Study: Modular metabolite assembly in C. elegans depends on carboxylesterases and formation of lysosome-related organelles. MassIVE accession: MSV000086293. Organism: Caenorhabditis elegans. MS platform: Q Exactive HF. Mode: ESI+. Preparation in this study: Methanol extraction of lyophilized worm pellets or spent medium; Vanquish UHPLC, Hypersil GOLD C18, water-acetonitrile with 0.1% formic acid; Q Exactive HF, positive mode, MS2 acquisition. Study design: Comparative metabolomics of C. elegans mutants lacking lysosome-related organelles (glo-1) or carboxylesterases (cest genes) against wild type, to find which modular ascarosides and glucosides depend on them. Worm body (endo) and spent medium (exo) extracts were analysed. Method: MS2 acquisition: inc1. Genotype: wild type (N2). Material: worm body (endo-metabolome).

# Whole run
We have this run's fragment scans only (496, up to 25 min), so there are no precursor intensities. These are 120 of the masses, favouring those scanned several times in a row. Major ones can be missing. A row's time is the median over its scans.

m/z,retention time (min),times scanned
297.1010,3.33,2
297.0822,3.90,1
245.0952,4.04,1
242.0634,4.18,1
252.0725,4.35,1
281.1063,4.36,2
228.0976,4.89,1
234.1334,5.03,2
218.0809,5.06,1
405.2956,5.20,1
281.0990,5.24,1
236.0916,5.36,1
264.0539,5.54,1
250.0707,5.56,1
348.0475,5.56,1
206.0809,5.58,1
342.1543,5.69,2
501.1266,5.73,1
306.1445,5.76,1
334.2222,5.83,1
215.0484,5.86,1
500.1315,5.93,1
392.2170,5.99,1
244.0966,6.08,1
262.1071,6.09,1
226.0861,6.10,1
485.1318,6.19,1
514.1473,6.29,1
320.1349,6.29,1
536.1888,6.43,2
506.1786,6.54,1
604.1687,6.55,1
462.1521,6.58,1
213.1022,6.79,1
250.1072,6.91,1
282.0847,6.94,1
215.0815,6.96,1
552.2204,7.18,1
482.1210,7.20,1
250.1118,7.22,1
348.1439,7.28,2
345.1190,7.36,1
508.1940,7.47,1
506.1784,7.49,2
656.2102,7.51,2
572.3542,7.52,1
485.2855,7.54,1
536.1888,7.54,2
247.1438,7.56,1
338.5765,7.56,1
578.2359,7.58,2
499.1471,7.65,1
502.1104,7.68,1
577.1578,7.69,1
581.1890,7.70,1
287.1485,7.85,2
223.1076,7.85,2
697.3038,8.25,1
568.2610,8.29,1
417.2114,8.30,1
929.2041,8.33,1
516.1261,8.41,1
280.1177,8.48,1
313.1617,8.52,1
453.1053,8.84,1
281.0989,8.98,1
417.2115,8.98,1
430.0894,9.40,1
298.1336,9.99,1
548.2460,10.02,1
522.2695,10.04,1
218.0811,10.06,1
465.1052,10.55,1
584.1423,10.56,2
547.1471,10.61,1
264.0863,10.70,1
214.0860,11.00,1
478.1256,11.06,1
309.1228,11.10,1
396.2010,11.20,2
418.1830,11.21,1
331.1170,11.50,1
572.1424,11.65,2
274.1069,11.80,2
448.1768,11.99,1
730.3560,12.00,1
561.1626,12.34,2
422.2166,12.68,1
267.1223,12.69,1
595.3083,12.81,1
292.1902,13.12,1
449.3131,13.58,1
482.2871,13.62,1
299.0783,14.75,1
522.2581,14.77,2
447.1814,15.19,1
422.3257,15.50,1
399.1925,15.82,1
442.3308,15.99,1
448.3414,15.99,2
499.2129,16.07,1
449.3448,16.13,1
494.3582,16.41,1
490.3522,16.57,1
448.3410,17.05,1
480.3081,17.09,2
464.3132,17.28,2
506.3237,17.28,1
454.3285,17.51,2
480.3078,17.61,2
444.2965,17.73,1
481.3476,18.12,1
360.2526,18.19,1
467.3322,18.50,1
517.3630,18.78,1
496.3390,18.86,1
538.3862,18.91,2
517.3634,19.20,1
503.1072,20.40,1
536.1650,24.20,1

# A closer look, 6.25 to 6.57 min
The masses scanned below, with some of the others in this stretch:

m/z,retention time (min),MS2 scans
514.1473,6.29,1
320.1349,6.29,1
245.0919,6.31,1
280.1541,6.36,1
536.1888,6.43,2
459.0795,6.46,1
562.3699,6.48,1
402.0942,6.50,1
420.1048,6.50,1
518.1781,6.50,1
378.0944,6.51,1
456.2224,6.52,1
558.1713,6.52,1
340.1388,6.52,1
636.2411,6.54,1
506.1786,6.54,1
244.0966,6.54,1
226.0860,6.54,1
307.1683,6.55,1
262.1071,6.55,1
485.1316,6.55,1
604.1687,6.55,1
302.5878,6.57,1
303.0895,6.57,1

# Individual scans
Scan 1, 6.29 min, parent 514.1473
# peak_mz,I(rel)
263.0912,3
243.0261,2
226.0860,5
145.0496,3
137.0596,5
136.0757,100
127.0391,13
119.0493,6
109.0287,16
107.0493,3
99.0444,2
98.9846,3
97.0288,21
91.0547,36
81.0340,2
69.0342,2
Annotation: Small ions: 109.0287 C6H5O2+, 97.0288 C5H5O2+, 91.0547 C7H7+. Possible markers: 91.0547 (benzyl or tropylium). No formula scored well. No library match.

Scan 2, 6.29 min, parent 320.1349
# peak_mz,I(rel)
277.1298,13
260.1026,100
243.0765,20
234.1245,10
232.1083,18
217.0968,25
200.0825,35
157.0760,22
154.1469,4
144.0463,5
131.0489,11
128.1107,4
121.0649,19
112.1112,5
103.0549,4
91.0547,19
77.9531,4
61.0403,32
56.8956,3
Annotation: Tentative composition C14H18N5O4+. (p = 0.51).
Annotated peaks:
  91.0547 C7H7+
  103.0549 C8H7+
  121.0649 C8H9O+
  131.0489 C9H7O+
  157.0760 C10H9N2+
  200.0825 C11H10N3O+
  217.0968 C10H11N5O+•
  232.1083 C12H14N3O2+ (loss of C2H4N2O2)
  234.1245 C12H16N3O2+ (loss of C2H2N2O2)
  243.0765 C13H11N2O3+ (loss of CH7N3O)
  277.1298 C13H17N4O3+ (loss of HNCO)

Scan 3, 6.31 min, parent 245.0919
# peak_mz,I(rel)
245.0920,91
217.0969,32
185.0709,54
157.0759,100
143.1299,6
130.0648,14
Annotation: Ion C13H13N2O3+, likely [M+H]+ of C13H12N2O3; structure open. (p = 0.92).
Ranked candidates for C13H12N2O3 [M+H]+:
  methyl (Z)-2-formamido-3-(1H-indol-3-yl)prop-2-enoate, COC(=O)C(=Cc1c[nH]c2ccccc12)NC=O (24%)
  COC(=O)C1CCC(=O)N1c1ccc(C#N)cc1 (7%)
  something else (69%)
Annotated peaks:
  130.0648 C9H8N+
  157.0759 C10H9N2+ (loss of C3H4O3)
  185.0709 C11H9N2O+ (loss of C2H4O2)
  245.0920 precursor

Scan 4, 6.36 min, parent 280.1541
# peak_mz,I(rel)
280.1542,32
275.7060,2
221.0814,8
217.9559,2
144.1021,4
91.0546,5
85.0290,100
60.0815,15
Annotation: Level 2: Phenylacetyl-carnitine | C15H22NO4 | [M]+ | C[N+](C)(C)CC(CC(=O)O)OC(=O)Cc1ccccc1.
Annotated peaks:
  60.0815 C3H10N+ protonated trimethylamine
  85.0290 C4H5O2+ acylcarnitine marker
  91.0546 C7H7+ benzyl/tropylium
  144.1021 C7H14NO2+
  221.0814 C12H13O4+ (loss of C3H9N)
  280.1542 precursor

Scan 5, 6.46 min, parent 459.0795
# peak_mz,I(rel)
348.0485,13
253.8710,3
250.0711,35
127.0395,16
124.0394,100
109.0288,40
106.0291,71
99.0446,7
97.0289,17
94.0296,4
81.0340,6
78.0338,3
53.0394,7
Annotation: Small ions: 127.0395 C6H7O3+, 124.0394 C6H6NO2+, 109.0288 C6H5O2+, 99.0446 C5H7O2+, 97.0289 C5H5O2+, 81.0340 C5H5O+, 53.0394 C4H5+. Formula candidates: C22H16N2NaO8+ 0.37. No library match.

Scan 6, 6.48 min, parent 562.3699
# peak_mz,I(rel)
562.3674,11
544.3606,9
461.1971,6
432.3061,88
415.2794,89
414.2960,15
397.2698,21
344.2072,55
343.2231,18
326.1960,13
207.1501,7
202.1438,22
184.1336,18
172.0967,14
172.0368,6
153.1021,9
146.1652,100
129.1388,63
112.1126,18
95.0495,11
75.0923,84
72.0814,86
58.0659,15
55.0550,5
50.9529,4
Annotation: Small ions: 146.1652 C7H20N3+, 129.1388 C7H17N2+, 112.1126 C7H14N+, 95.0495 C6H7O+, 75.0923 C3H11N2+, 72.0814 C4H10N+, 58.0659 C3H8N+, 55.0550 C4H7+. No formula scored well. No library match.

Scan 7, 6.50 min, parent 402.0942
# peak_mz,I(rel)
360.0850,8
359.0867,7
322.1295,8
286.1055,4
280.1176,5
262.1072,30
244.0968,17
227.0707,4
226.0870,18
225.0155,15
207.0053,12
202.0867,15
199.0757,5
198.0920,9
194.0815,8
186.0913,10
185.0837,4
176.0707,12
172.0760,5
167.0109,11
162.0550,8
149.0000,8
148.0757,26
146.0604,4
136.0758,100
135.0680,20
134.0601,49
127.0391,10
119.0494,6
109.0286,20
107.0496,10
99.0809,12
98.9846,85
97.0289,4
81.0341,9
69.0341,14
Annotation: Small ions: 127.0391 C6H7O3+, 109.0286 C6H5O2+, 107.0496 C7H7O+, 99.0809 C6H11O+, 81.0341 C5H5O+, 69.0341 C4H5O+. No formula scored well. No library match.

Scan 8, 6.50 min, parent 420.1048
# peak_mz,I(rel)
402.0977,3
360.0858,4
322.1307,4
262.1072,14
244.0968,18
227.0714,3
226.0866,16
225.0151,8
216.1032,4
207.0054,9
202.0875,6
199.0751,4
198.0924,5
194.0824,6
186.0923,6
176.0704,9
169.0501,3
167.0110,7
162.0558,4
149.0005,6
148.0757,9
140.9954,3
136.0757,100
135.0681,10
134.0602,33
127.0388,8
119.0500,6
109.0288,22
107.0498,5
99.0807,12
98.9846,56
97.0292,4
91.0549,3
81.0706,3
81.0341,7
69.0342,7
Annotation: Small ions: 109.0288 C6H5O2+, 107.0498 C7H7O+, 99.0807 C6H11O+, 81.0341 C5H5O+, 69.0342 C4H5O+. No formula scored well. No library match.

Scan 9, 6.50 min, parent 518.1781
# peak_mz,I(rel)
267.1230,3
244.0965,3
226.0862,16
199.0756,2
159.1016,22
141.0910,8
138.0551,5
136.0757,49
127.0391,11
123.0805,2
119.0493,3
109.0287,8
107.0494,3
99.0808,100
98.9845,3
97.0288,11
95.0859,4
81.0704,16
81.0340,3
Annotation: Small ions: 127.0391 C6H7O3+, 109.0287 C6H5O2+, 99.0808 C6H11O+, 97.0288 C5H5O2+, 81.0704 C6H9+. No formula scored well. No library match.

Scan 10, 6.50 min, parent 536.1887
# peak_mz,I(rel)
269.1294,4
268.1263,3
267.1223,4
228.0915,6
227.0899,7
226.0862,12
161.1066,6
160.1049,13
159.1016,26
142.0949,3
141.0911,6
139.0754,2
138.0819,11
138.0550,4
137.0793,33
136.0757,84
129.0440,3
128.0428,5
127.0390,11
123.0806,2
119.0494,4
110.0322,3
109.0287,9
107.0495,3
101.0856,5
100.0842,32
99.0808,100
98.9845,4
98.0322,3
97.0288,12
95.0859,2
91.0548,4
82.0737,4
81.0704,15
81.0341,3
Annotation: Small ions: 109.0287 C6H5O2+, 99.0808 C6H11O+, 97.0288 C5H5O2+, 81.0704 C6H9+. No formula scored well. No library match.

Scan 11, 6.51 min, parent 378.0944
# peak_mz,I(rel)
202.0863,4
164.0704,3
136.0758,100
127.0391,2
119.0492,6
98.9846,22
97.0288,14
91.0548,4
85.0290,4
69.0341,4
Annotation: Tentative composition C16H21KNO7+. This ion alone may not settle the call. (p = 0.69).
Annotated peaks:
  69.0341 C4H5O+
  97.0288 C5H5O2+
  98.9846 C2H4KO2+
  119.0492 C8H7O+
  136.0758 C8H10NO+

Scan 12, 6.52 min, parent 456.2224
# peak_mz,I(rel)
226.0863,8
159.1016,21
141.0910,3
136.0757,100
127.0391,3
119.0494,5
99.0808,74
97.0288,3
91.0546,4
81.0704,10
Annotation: Formula candidates: C22H34NO9+ 0.87. The first would be C22H30O9 as [M+NH4]+. If C22H34NO9+: assigned ions: 226.0863 C14H12NO2+, 159.1016 C8H15O3+, 119.0494 C8H7O+, 99.0808 C6H11O+, 81.0704 C6H9+. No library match.

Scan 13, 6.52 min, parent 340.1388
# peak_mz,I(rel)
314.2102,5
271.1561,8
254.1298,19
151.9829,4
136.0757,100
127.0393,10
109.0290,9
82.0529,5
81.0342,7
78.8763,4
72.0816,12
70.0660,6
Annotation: Tentative composition C16H22NO7+. (p = 0.81).
Annotated peaks:
  70.0660 C4H8N+
  72.0816 C4H10N+
  81.0342 C5H5O+
  109.0290 C6H5O2+
  127.0393 C6H7O3+
  136.0757 C8H10NO+
  151.9829 C2H2NO7+

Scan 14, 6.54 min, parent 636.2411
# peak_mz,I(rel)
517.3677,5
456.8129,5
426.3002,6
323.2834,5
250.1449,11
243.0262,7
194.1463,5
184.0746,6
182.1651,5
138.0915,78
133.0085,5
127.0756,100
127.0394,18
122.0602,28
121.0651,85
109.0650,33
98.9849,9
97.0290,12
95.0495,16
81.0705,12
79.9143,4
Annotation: Small ions: 127.0756 C7H11O2+, 127.0394 C6H7O3+, 122.0602 C7H8NO+, 121.0651 C8H9O+, 109.0650 C7H9O+, 97.0290 C5H5O2+, 95.0495 C6H7O+, 81.0705 C6H9+. Formula candidates: C27H43NO14P+ 0.18. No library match.

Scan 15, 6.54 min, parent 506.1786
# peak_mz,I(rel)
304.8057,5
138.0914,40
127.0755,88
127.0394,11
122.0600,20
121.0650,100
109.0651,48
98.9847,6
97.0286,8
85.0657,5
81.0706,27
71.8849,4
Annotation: Small ions: 127.0755 C7H11O2+, 127.0394 C6H7O3+, 121.0650 C8H9O+, 109.0651 C7H9O+, 97.0286 C5H5O2+, 85.0657 C5H9O+, 81.0706 C6H9+. Formula candidates: C21H33NO11P+ 0.47; C26H29NNaO8+ 0.41. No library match.

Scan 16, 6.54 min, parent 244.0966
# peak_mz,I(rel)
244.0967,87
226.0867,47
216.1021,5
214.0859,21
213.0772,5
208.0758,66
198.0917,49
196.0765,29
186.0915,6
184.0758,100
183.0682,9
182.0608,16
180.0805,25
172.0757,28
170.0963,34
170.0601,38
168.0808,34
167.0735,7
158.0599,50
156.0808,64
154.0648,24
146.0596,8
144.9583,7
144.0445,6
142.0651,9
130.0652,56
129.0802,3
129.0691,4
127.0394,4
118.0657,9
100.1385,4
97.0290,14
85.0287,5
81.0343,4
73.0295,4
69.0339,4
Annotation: Level 4: C14H14NO3+.
Annotated peaks:
  69.0339 C4H5O+
  73.0295 C3H5O2+
  85.0287 C4H5O2+
  97.0290 C5H5O2+
  118.0657 C8H8N+
  127.0394 C6H7O3+
  130.0652 C9H8N+
  142.0651 C10H8N+
  144.0445 C9H6NO+
  154.0648 C11H8N+ (loss of C3H6O3)
  156.0808 C11H10N+ (loss of C3H4O3)
  158.0599 C10H8NO+ (loss of C4H6O2)
  168.0808 C12H10N+ (loss of C2H4O3)
  170.0601 C11H8NO+ (loss of C3H6O2)
  170.0963 C12H12N+ (loss of C2H2O3)
  172.0757 C11H10NO+ (loss of C3H4O2)
  180.0805 C13H10N+ (loss of CH2O2 + H2O)
  182.0608 C12H8NO+ (loss of C2H6O2)
  184.0758 C12H10NO+ (loss of C2H4O2)
  186.0915 C12H12NO+ (loss of C2H2O2)
  196.0765 C13H10NO+ (loss of CH4O2)
  198.0917 C13H12NO+ (loss of CH2O2)
  208.0758 C14H10NO+ (loss of 2 H2O)
  216.1021 C13H14NO2+ (loss of CO)
  226.0867 C14H12NO2+ (loss of H2O)
  244.0967 precursor

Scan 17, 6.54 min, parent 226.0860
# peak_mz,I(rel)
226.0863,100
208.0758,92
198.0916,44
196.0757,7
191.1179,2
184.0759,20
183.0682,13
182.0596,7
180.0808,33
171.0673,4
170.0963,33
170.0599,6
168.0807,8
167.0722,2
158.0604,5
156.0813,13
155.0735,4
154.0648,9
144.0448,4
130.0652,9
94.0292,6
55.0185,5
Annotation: Composition C14H12NO2+; not identified further. (p = 1.00). Class: Indoles and derivatives.
Annotated peaks:
  55.0185 C3H3O+
  94.0292 C5H4NO+
  130.0652 C9H8N+ (loss of C5H4O2)
  144.0448 C9H6NO+ (loss of C5H6O)
  154.0648 C11H8N+ (loss of C3H4O2)
  156.0813 C11H10N+ (loss of C3H2O2)
  158.0604 C10H8NO+ (loss of C4H4O)
  168.0807 C12H10N+ (loss of C2H2O2)
  170.0599 C11H8NO+ (loss of C3H4O)
  170.0963 C12H12N+ (loss of C2O2)
  180.0808 C13H10N+ (loss of CH2O2)
  183.0682 C12H9NO+•
  184.0759 C12H10NO+ (loss of C2H2O)
  196.0757 C13H10NO+ (loss of CH2O)
  198.0916 C13H12NO+ (loss of CO)
  208.0758 C14H10NO+ (loss of H2O)
  226.0863 precursor

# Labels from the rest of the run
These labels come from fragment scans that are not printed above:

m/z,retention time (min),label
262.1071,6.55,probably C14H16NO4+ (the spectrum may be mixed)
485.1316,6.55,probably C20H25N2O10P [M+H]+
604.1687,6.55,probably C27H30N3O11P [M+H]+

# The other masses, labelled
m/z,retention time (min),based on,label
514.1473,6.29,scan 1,no label
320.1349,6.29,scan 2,tentatively C14H18N5O4+
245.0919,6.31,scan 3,probably C13H12N2O3 [M+H]+
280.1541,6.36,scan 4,"putatively Phenylacetyl-carnitine, C15H22NO4 [M]+"
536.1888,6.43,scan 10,no label
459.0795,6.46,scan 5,no label
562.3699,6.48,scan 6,no label
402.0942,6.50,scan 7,no label
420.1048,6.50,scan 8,no label
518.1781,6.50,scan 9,no label
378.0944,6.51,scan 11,tentatively C16H21KNO7+
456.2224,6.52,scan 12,no label
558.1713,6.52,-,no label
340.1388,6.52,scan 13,tentatively C16H22NO7+
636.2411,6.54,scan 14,no label
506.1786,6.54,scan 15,no label
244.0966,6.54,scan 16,C14H14NO3+
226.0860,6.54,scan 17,C14H12NO2+
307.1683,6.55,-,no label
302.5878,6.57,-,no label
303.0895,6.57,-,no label